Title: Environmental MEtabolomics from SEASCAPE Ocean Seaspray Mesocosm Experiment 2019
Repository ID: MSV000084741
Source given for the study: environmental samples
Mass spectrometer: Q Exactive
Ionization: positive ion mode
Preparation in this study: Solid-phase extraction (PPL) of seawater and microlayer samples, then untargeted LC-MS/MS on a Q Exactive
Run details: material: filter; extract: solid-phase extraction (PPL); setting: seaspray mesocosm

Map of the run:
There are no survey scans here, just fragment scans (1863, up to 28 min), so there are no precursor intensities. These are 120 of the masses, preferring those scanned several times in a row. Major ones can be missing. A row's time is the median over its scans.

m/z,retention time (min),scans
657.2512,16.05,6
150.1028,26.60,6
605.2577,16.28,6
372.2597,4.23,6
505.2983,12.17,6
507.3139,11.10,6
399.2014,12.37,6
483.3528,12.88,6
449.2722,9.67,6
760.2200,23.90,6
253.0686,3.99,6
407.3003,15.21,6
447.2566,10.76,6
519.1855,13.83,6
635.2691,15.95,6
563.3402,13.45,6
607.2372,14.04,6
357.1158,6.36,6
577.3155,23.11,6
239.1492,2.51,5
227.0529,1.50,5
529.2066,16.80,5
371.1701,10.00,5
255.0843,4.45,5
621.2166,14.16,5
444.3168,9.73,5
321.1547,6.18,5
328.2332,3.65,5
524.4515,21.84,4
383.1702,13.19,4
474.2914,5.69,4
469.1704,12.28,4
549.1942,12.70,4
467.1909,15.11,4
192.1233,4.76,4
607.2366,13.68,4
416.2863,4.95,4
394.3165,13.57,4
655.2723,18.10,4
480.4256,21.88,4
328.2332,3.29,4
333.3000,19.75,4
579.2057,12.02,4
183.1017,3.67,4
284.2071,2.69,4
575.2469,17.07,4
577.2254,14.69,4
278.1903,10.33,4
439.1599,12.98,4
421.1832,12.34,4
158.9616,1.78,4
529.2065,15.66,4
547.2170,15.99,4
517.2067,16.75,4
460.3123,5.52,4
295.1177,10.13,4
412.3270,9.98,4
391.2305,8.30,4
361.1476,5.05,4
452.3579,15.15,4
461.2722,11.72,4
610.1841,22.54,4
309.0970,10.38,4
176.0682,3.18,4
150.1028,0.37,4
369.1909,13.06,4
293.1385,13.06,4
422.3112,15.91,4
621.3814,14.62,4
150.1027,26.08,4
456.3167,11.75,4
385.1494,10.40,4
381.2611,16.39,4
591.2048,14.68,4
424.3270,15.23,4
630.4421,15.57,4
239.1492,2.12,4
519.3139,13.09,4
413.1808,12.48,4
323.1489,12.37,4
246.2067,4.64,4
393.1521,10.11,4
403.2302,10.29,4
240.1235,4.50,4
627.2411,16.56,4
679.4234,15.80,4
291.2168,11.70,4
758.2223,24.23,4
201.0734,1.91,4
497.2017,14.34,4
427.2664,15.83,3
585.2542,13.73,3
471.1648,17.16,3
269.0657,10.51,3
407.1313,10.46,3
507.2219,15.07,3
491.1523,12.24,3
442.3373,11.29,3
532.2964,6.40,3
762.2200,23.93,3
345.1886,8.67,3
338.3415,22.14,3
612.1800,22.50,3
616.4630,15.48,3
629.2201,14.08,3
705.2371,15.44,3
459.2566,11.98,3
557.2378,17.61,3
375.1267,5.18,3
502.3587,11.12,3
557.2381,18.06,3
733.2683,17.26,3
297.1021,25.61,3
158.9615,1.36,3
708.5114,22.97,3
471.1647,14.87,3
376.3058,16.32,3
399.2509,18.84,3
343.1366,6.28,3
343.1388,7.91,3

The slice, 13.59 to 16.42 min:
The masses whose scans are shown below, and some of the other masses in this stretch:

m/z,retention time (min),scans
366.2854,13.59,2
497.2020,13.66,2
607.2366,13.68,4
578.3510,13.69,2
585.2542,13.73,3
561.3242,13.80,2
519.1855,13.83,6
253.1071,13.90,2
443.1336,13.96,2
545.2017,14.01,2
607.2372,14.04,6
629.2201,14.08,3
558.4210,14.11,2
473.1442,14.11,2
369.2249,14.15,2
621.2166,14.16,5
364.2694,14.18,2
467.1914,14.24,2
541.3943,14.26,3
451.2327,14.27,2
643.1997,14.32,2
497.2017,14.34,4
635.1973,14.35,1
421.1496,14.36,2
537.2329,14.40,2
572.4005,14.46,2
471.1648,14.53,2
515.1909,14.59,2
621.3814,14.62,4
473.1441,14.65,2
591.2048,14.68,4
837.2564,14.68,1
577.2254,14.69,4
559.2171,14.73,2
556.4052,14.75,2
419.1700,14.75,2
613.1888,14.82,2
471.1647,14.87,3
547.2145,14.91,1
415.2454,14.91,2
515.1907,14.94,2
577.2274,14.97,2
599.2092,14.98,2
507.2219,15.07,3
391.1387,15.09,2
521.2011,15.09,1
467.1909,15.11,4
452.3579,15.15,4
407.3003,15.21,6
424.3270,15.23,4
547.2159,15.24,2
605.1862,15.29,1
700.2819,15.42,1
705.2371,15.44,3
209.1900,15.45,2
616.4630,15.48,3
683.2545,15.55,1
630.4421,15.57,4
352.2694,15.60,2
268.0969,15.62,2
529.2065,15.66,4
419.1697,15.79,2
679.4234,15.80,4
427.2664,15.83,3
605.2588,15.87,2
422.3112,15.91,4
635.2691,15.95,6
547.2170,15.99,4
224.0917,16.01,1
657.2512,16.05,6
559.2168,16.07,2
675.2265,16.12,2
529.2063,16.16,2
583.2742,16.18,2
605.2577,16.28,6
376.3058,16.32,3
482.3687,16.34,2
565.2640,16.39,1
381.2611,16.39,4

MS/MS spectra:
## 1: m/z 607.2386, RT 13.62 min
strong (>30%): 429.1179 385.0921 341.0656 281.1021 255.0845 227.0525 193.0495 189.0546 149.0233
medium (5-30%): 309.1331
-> C28H40NaO13+; most likely C28H40O13 as [M+Na]+. No structure assigned.
Fragment ions:
  m/z 149.0233 C8H5O3+
  m/z 189.0546 C11H9O3+
  m/z 193.0495 C10H9O4+
  m/z 227.0525 C8H12NaO6+
  m/z 255.0845 C10H16NaO6+
  m/z 281.1021 C14H17O6+
  m/z 309.1331 C16H21O6+

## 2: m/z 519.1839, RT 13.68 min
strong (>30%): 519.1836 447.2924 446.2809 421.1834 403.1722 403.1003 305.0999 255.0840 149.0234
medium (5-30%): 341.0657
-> C24H32NaO11+; most likely C24H32O11 as [M+Na]+. No structure assigned. Class: Carboxylic acids and derivatives. This scan alone may not settle the call.
Fragment ions:
  m/z 149.0234 C8H5O3+
  m/z 255.0840 C10H16NaO6+
  m/z 305.0999 C14H18NaO6+
  m/z 403.1003 C18H20NaO9+
  m/z 403.1722 C20H28NaO7+
  m/z 421.1834 C20H30NaO8+
  m/z 519.1836 precursor

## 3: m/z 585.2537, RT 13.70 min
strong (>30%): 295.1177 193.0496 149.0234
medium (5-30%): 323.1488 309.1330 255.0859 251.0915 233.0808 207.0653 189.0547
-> Appears at about the same time as scan 1, and the two masses fit one molecule, C28H40O13, as [M+Na]+ there and [M+H]+ here. The ion is then C28H41O13+.
Fragment ions:
  m/z 149.0234 C8H5O3+
  m/z 189.0547 C11H9O3+
  m/z 193.0496 C10H9O4+
  m/z 207.0653 C11H11O4+
  m/z 233.0808 C13H13O4+
  m/z 251.0915 C13H15O5+
  m/z 255.0859 C12H15O6+
  m/z 295.1177 C15H19O6+
  m/z 309.1330 C16H21O6+
  m/z 323.1488 C17H23O6+

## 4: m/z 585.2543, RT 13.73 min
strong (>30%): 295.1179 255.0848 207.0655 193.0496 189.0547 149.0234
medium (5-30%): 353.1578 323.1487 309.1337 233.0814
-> Elutes with scan 1, and the two masses fit one molecule, C28H40O13, as [M+Na]+ there and [M+H]+ here. So this ion is probably C28H41O13+.
Fragment ions:
  m/z 149.0234 C8H5O3+
  m/z 189.0547 C11H9O3+
  m/z 193.0496 C10H9O4+
  m/z 207.0655 C11H11O4+
  m/z 233.0814 C13H13O4+
  m/z 295.1179 C15H19O6+
  m/z 309.1337 C16H21O6+
  m/z 323.1487 C17H23O6+

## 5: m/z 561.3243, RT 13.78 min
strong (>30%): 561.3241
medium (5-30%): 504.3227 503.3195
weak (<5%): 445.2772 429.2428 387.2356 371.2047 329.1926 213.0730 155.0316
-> C26H50NaO11+; most likely C26H50O11 as [M+Na]+. No structure assigned.
Fragment ions:
  m/z 155.0316 C5H8NaO4+
  m/z 213.0730 C8H14NaO5+
  m/z 329.1926 C15H30NaO6+
  m/z 371.2047 C17H32NaO7+
  m/z 387.2356 C18H36NaO7+
  m/z 445.2772 C21H42NaO8+
  m/z 503.3195 C24H48NaO9+
  m/z 561.3241 precursor

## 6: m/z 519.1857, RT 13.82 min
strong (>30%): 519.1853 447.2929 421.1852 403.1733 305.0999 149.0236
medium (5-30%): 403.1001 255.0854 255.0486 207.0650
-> Ion formula probably C24H32NaO11+. This scan alone may not settle the call.
Fragment ions:
  m/z 149.0236 C8H5O3+
  m/z 207.0650 C11H11O4+
  m/z 255.0854 C12H15O6+
  m/z 305.0999 C14H18NaO6+
  m/z 403.1001 C18H20NaO9+
  m/z 403.1733 C20H28NaO7+
  m/z 421.1852 C22H29O8+
  m/z 519.1853 precursor

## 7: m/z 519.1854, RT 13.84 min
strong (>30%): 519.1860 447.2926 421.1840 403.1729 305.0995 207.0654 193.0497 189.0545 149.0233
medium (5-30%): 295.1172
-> Ion formula probably C24H32NaO11+. This scan alone may not settle the call.
Fragment ions:
  m/z 149.0233 C8H5O3+
  m/z 189.0545 C11H9O3+
  m/z 193.0497 C10H9O4+
  m/z 207.0654 C11H11O4+
  m/z 295.1172 C15H19O6+
  m/z 305.0995 C14H18NaO6+
  m/z 403.1729 C20H28NaO7+
  m/z 421.1840 C20H30NaO8+
  m/z 519.1860 precursor

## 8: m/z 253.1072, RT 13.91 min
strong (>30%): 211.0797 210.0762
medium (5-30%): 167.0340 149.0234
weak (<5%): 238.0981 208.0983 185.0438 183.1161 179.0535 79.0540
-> The ion is C13H17O5+. This scan alone may not settle the call. Some main peaks are unassigned, so the spectrum may be mixed.

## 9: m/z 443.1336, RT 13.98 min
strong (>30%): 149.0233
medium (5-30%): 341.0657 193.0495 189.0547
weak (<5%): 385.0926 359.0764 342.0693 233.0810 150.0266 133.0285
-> Ion formula probably C23H23O9+.
Fragment ions:
  m/z 149.0233 C8H5O3+
  m/z 189.0547 C11H9O3+
  m/z 193.0495 C10H9O4+
  m/z 233.0810 C13H13O4+
  m/z 341.0657 C18H13O7+

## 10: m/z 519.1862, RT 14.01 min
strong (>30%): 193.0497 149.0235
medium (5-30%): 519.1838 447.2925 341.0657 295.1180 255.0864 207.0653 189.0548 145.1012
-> Ion formula probably C26H31O11+.
Fragment ions:
  m/z 145.1012 C11H13+
  m/z 149.0235 C8H5O3+
  m/z 189.0548 C11H9O3+
  m/z 193.0497 C10H9O4+
  m/z 207.0653 C11H11O4+
  m/z 255.0864 C12H15O6+
  m/z 295.1180 C15H19O6+
  m/z 341.0657 C18H13O7+
  m/z 519.1838 precursor

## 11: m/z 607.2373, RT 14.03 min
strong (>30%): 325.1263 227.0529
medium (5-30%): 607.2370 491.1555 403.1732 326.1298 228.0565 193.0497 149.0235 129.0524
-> Ion formula probably C28H40NaO13+. This scan alone may not settle the call.
Fragment ions:
  m/z 129.0524 C4H10NaO3+
  m/z 149.0235 C8H5O3+
  m/z 193.0497 C10H9O4+
  m/z 227.0529 C8H12NaO6+
  m/z 325.1263 C14H22NaO7+
  m/z 403.1732 C20H28NaO7+
  m/z 607.2370 precursor

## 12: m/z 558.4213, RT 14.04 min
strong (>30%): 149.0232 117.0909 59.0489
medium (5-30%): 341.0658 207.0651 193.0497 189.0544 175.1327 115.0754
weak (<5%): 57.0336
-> [M+NH4]+ of C27H56O10, probably PPG (9), CC(O)COC(C)COC(C)COC(C)COC(C)COC(C)COC(C)COC(C)COC(C)CO. Class: Organooxygen compounds.
Structure candidates for C27H56O10 [M+NH4]+, most likely first:
  PPG (9), CC(O)COC(C)COC(C)COC(C)COC(C)COC(C)COC(C)COC(C)COC(C)CO, p=0.86
  something else, p=0.14
Fragment ions:
  m/z 59.0489 C3H7O+
  m/z 115.0754 C6H11O2+
  m/z 117.0909 C6H13O2+
  m/z 149.0232 C8H5O3+
  m/z 175.1327 C9H19O3+
  m/z 189.0544 C11H9O3+
  m/z 193.0497 C10H9O4+
  m/z 207.0651 C11H11O4+

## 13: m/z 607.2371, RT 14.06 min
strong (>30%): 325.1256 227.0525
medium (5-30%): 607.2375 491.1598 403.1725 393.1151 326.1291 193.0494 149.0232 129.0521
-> Ion formula probably C28H40NaO13+. This scan alone may not settle the call.
Fragment ions:
  m/z 129.0521 C4H10NaO3+
  m/z 149.0232 C8H5O3+
  m/z 193.0494 C10H9O4+
  m/z 227.0525 C8H12NaO6+
  m/z 325.1256 C14H22NaO7+
  m/z 393.1151 C17H22NaO9+
  m/z 403.1725 C20H28NaO7+
  m/z 607.2375 precursor

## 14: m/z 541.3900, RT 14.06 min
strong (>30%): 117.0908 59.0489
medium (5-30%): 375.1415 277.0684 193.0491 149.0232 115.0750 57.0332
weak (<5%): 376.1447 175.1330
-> Formula candidates: C34H53O5+, score 0.40. By mass alone: 117.0908 C6H13O2+, 115.0750 C6H11O2+, 59.0489 C3H7O+, 57.0332 C3H5O+.

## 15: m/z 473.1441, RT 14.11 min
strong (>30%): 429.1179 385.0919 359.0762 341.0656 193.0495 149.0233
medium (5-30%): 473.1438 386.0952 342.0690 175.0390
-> Tentatively O=C1OCCOCCOC(=O)c2cccc(c2)C(=O)OCCOCCOC(=O)c2cccc1c2 or a related isomer (C24H24O10, [M+H]+). Class: Carboxylic acids and derivatives.
Fragment ions:
  m/z 149.0233 C8H5O3+
  m/z 175.0390 C10H7O3+
  m/z 193.0495 C10H9O4+
  m/z 341.0656 C18H13O7+
  m/z 359.0762 C18H15O8+
  m/z 385.0919 C20H17O8+
  m/z 429.1179 C22H21O9+
  m/z 473.1438 precursor

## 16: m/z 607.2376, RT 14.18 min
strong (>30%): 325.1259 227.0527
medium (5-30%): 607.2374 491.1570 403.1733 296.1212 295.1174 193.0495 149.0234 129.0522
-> Ion formula probably C28H40NaO13+. This scan alone may not settle the call.
Fragment ions:
  m/z 129.0522 C4H10NaO3+
  m/z 149.0234 C8H5O3+
  m/z 193.0495 C10H9O4+
  m/z 227.0527 C8H12NaO6+
  m/z 295.1174 C15H19O6+
  m/z 325.1259 C14H22NaO7+
  m/z 403.1733 C20H28NaO7+
  m/z 607.2374 precursor

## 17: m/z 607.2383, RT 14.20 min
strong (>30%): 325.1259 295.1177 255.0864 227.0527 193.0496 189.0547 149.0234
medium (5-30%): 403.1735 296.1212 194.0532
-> Ion formula probably C28H40NaO13+. This scan alone may not settle the call.
Fragment ions:
  m/z 149.0234 C8H5O3+
  m/z 189.0547 C11H9O3+
  m/z 193.0496 C10H9O4+
  m/z 227.0527 C8H12NaO6+
  m/z 255.0864 C12H15O6+
  m/z 295.1177 C15H19O6+
  m/z 325.1259 C14H22NaO7+
  m/z 403.1735 C20H28NaO7+

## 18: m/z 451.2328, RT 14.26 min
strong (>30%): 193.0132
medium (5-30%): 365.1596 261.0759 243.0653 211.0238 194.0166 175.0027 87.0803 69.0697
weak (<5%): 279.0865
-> Ion formula probably C24H35O8+.
Fragment ions:
  m/z 69.0697 C5H9+
  m/z 87.0803 C5H11O+
  m/z 193.0132 C9H5O5+
  m/z 211.0238 C9H7O6+
  m/z 243.0653 C14H11O4+
  m/z 261.0759 C14H13O5+
  m/z 365.1596 C19H25O7+

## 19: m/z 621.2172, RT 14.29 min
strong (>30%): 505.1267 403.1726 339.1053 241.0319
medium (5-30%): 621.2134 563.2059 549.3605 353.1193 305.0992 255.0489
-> Ion formula probably C28H38NaO14+. This scan alone may not settle the call.
Fragment ions:
  m/z 241.0319 C8H10NaO7+
  m/z 305.0992 C14H18NaO6+
  m/z 339.1053 C14H20NaO8+
  m/z 403.1726 C20H28NaO7+
  m/z 621.2134 precursor

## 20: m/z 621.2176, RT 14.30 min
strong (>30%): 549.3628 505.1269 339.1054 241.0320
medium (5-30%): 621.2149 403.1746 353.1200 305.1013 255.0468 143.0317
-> Ion formula probably C28H38NaO14+. This scan alone may not settle the call.
Fragment ions:
  m/z 143.0317 C4H8NaO4+
  m/z 241.0320 C8H10NaO7+
  m/z 255.0468 C9H12NaO7+
  m/z 305.1013 C16H17O6+
  m/z 339.1054 C14H20NaO8+
  m/z 353.1200 C15H22NaO8+
  m/z 403.1746 C22H27O7+
  m/z 621.2149 precursor

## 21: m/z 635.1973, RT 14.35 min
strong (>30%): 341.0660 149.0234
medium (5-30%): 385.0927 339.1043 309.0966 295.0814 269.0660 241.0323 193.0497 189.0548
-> Ion formula probably C30H35O15+.
Fragment ions:
  m/z 149.0234 C8H5O3+
  m/z 189.0548 C11H9O3+
  m/z 193.0497 C10H9O4+
  m/z 269.0660 C12H13O7+
  m/z 295.0814 C14H15O7+
  m/z 309.0966 C15H17O7+
  m/z 341.0660 C18H13O7+
  m/z 385.0927 C20H17O8+

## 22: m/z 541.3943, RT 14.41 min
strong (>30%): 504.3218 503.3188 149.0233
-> The ion is C27H57O10+. This scan alone may not settle the call.

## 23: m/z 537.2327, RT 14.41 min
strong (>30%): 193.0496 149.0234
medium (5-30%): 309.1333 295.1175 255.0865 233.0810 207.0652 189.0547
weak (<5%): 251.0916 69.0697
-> Ion formula probably C27H37O11+.
Fragment ions:
  m/z 69.0697 C5H9+
  m/z 149.0234 C8H5O3+
  m/z 189.0547 C11H9O3+
  m/z 193.0496 C10H9O4+
  m/z 207.0652 C11H11O4+
  m/z 233.0810 C13H13O4+
  m/z 251.0916 C13H15O5+
  m/z 255.0865 C12H15O6+
  m/z 295.1175 C15H19O6+
  m/z 309.1333 C16H21O6+

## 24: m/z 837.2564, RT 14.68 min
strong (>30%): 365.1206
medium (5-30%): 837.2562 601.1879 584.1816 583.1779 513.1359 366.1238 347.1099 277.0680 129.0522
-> C40H46NaO18+; most likely C40H46O18 as [M+Na]+. No structure assigned.
Structure candidates for C40H46O18 [M+Na]+, most likely first:
  O=C(OCCOCCO)c1ccccc1C(=O)OCCOCCOC(=O)c1ccccc1C(=O)OCCOCCOC(=O)c1ccccc1C(=O)OCCOCCO (in silico), p=0.14
  COCC(O)COC(=O)c1ccccc1C(=O)OCCOCCOC(=O)c1ccccc1C(=O)OCCOCCOC(=O)c1ccccc1C(=O)OCC(O)COC (in silico), p=0.04
  something else, p=0.82
Fragment ions:
  m/z 129.0522 C4H10NaO3+
  m/z 277.0680 C12H14NaO6+
  m/z 347.1099 C16H20NaO7+
  m/z 365.1206 C16H22NaO8+
  m/z 513.1359 C24H26NaO11+
  m/z 583.1779 C28H32NaO12+
  m/z 601.1879 C28H34NaO13+
  m/z 837.2562 precursor

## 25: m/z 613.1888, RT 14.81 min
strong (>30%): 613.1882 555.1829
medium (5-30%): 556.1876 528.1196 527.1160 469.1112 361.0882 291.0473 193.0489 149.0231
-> C29H34NaO13+; most likely C29H34O13 as [M+Na]+. No structure assigned.
Fragment ions:
  m/z 149.0231 C8H5O3+
  m/z 193.0489 C10H9O4+
  m/z 291.0473 C12H12NaO7+
  m/z 361.0882 C16H18NaO8+
  m/z 469.1112 C22H22NaO10+
  m/z 527.1160 C24H24NaO12+
  m/z 555.1829 C27H32NaO11+
  m/z 613.1882 precursor

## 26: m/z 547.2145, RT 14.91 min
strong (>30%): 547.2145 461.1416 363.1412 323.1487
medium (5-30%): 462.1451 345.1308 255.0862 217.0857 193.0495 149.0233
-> C26H36NaO11+; most likely C26H36O11 as [M+Na]+. No structure assigned.
Fragment ions:
  m/z 149.0233 C8H5O3+
  m/z 193.0495 C10H9O4+
  m/z 217.0857 C13H13O3+
  m/z 255.0862 C12H15O6+
  m/z 323.1487 C17H23O6+
  m/z 345.1308 C17H22NaO6+
  m/z 363.1412 C17H24NaO7+
  m/z 461.1416 C21H26NaO10+
  m/z 547.2145 precursor

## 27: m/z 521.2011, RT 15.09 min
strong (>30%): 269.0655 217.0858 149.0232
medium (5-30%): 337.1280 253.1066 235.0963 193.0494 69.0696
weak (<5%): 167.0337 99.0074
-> Ion formula probably C26H33O11+.
Fragment ions:
  m/z 69.0696 C5H9+
  m/z 99.0074 C4H3O3+
  m/z 149.0232 C8H5O3+
  m/z 167.0337 C8H7O4+
  m/z 193.0494 C10H9O4+
  m/z 217.0858 C13H13O3+
  m/z 235.0963 C13H15O4+
  m/z 253.1066 C13H17O5+
  m/z 269.0655 C12H13O7+
  m/z 337.1280 C17H21O7+

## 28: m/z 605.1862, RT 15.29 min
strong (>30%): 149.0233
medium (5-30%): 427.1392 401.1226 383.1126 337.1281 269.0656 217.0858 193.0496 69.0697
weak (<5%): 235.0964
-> Ion formula probably C29H33O14+.
Fragment ions:
  m/z 69.0697 C5H9+
  m/z 149.0233 C8H5O3+
  m/z 193.0496 C10H9O4+
  m/z 217.0858 C13H13O3+
  m/z 235.0964 C13H15O4+
  m/z 269.0656 C12H13O7+
  m/z 337.1281 C17H21O7+
  m/z 383.1126 C21H19O7+
  m/z 401.1226 C21H21O8+
  m/z 427.1392 C23H23O8+

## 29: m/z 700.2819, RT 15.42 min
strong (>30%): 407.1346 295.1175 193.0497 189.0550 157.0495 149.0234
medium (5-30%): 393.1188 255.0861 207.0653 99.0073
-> Ion formula probably C32H46NO16+.
Fragment ions:
  m/z 99.0073 C4H3O3+
  m/z 149.0234 C8H5O3+
  m/z 157.0495 C7H9O4+
  m/z 189.0550 C11H9O3+
  m/z 193.0497 C10H9O4+
  m/z 207.0653 C11H11O4+
  m/z 255.0861 C12H15O6+
  m/z 295.1175 C15H19O6+
  m/z 393.1188 C19H21O9+
  m/z 407.1346 C20H23O9+

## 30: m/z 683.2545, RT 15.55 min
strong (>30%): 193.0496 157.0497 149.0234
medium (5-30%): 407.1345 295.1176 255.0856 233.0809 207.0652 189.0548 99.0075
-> Ion formula probably C32H43O16+.
Fragment ions:
  m/z 99.0075 C4H3O3+
  m/z 149.0234 C8H5O3+
  m/z 157.0497 C7H9O4+
  m/z 189.0548 C11H9O3+
  m/z 193.0496 C10H9O4+
  m/z 207.0652 C11H11O4+
  m/z 233.0809 C13H13O4+
  m/z 255.0856 C12H15O6+
  m/z 295.1176 C15H19O6+
  m/z 407.1345 C20H23O9+

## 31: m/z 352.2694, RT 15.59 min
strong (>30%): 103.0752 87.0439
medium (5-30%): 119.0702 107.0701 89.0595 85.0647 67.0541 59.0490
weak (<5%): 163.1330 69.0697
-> C17H38NO6+; most likely C17H34O6 as [M+NH4]+. No structure assigned. Class: Organooxygen compounds.
Fragment ions:
  m/z 59.0490 C3H7O+
  m/z 67.0541 C5H7+
  m/z 69.0697 C5H9+
  m/z 85.0647 C5H9O+
  m/z 87.0439 C4H7O2+
  m/z 89.0595 C4H9O2+
  m/z 103.0752 C5H11O2+
  m/z 107.0701 C4H11O3+
  m/z 119.0702 C5H11O3+
  m/z 163.1330 C8H19O3+

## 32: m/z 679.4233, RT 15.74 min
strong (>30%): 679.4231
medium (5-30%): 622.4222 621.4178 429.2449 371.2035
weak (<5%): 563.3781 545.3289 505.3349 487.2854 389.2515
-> Ion formula probably C32H64NaO13+.
Structure candidates for C32H64O13 [M+Na]+, most likely first:
  CC(O)COC(C)COC(C)COC(C)COC(C)COC(C)COC(C)COC(C)COC(C)COC(C)COCC(=O)O (in silico), p=0.14
  something else, p=0.86
Fragment ions:
  m/z 371.2035 C17H32NaO7+
  m/z 389.2515 C18H38NaO7+
  m/z 429.2449 C20H38NaO8+
  m/z 505.3349 C24H50NaO9+
  m/z 545.3289 C26H50NaO10+
  m/z 621.4178 C30H62NaO11+
  m/z 679.4231 precursor

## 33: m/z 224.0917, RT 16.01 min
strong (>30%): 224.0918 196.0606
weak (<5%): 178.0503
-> The ion is C11H14NO4+.
Fragment ions:
  m/z 196.0606 C9H10NO4+
  m/z 224.0918 precursor

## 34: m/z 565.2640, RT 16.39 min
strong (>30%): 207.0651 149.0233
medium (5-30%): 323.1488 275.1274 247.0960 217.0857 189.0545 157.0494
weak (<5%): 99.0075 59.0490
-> Ion formula probably C29H41O11+.
Fragment ions:
  m/z 59.0490 C3H7O+
  m/z 99.0075 C4H3O3+
  m/z 149.0233 C8H5O3+
  m/z 157.0494 C7H9O4+
  m/z 189.0545 C11H9O3+
  m/z 207.0651 C11H11O4+
  m/z 217.0857 C13H13O3+
  m/z 247.0960 C14H15O4+
  m/z 275.1274 C16H19O4+
  m/z 323.1488 C17H23O6+

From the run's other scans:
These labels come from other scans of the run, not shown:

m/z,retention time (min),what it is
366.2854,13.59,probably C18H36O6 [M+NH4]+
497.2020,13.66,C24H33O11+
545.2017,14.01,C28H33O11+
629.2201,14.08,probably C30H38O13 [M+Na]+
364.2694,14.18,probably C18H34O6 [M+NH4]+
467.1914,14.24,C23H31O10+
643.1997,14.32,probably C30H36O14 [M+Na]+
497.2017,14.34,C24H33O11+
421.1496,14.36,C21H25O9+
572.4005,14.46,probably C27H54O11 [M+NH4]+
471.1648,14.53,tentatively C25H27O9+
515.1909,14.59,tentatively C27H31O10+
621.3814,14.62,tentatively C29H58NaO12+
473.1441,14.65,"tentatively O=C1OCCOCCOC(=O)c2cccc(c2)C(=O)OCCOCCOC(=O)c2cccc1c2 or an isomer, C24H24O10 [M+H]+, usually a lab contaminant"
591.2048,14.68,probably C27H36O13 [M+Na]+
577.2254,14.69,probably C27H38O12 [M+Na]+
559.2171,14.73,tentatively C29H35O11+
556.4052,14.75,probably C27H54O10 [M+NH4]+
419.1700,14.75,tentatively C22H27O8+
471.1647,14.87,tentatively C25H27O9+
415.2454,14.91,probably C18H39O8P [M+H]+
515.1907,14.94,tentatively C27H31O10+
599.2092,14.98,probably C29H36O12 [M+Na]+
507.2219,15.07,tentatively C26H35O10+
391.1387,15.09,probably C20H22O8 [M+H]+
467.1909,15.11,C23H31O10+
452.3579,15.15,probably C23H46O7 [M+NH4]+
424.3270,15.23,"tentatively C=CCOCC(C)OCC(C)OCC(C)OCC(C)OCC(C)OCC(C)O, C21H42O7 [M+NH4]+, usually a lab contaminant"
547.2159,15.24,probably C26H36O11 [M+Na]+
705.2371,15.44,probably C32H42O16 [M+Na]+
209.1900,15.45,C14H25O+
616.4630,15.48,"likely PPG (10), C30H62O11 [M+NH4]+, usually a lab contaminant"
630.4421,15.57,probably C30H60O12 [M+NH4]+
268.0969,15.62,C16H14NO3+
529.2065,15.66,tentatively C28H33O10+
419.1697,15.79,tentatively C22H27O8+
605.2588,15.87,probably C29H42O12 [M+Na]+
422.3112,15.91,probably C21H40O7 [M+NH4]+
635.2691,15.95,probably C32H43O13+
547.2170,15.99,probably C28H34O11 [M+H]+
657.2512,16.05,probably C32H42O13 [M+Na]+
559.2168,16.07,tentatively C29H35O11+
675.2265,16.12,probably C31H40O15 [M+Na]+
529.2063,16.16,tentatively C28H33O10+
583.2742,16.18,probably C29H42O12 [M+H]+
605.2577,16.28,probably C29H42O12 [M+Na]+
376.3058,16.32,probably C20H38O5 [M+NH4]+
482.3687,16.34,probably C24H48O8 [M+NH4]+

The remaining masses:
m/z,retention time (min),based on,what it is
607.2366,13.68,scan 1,probably C28H40O13 [M+Na]+
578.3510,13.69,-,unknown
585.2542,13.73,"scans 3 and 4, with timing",probably [M+H]+ of the molecule that gives 607.2366 (C28H40O13)
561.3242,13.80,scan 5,probably C26H50O11 [M+Na]+
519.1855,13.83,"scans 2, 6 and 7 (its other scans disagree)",probably C24H32O11 [M+Na]+
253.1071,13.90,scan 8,probably C13H17O5+ (the spectrum may be mixed)
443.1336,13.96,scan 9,tentatively C23H23O9+
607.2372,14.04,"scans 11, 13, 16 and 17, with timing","tentatively C28H40NaO13+, though it may just be [M+H]+ of the molecule that gives 629.2201 (C30H38O13)"
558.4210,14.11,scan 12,"likely PPG (9), C27H56O10 [M+NH4]+, usually a lab contaminant"
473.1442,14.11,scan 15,"tentatively O=C1OCCOCCOC(=O)c2cccc(c2)C(=O)OCCOCCOC(=O)c2cccc1c2 or an isomer, C24H24O10 [M+H]+, usually a lab contaminant"
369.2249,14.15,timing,probably [M+Na]+ of the molecule that gives 364.2694 (C18H34O6)
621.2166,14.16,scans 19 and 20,tentatively C28H38NaO14+
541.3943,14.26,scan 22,probably C27H57O10+
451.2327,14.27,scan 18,tentatively C24H35O8+
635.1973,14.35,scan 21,tentatively C30H35O15+
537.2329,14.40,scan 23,tentatively C27H37O11+
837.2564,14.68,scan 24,probably C40H46O18 [M+Na]+
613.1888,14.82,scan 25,probably C29H34O13 [M+Na]+
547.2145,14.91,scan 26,probably C26H36O11 [M+Na]+
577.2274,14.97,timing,probably [M+H]+ of the molecule that gives 599.2092 (C29H36O12)
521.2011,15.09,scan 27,tentatively C26H33O11+
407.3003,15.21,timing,"probably [M+H]+ of the molecule that gives 424.3270 (tentatively C=CCOCC(C)OCC(C)OCC(C)OCC(C)OCC(C)OCC(C)O), usually a lab contaminant"
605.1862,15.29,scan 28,tentatively C29H33O14+
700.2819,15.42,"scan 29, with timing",probably [M+NH4]+ of the molecule that gives 705.2371 (C32H42O16)
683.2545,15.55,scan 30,tentatively C32H43O16+
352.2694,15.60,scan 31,probably C17H34O6 [M+NH4]+
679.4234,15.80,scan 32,tentatively C32H64NaO13+
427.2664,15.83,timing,probably [M+Na]+ of the molecule that gives 422.3112 (C21H40O7)
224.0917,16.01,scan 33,C11H14NO4+
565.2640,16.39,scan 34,tentatively C29H41O11+
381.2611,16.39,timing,probably [M+Na]+ of the molecule that gives 376.3058 (C20H38O5)

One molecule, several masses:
- At 13.68 min, 2 masses probably come from one molecule, C28H40O13: 607.2366 [M+Na]+ and 585.2542 [M+H]+.
- At 14.18 min, 2 masses probably come from one molecule, C18H34O6: 364.2694 [M+NH4]+ and 369.2249 [M+Na]+.
- At 14.98 min, 2 masses probably come from one molecule, C29H36O12: 599.2092 [M+Na]+ and 577.2274 [M+H]+.
- At 15.23 min, 2 masses probably come from one molecule, tentatively C=CCOCC(C)OCC(C)OCC(C)OCC(C)OCC(C)OCC(C)O (C21H42O7), usually a lab contaminant: 424.3270 [M+NH4]+ and 407.3003 [M+H]+.
- At 15.44 min, 2 masses probably come from one molecule, C32H42O16: 705.2371 [M+Na]+ and 700.2819 [M+NH4]+.
- At 15.91 min, 2 masses probably come from one molecule, C21H40O7: 422.3112 [M+NH4]+ and 427.2664 [M+Na]+.
- At 16.32 min, 2 masses probably come from one molecule, C20H38O5: 376.3058 [M+NH4]+ and 381.2611 [M+Na]+.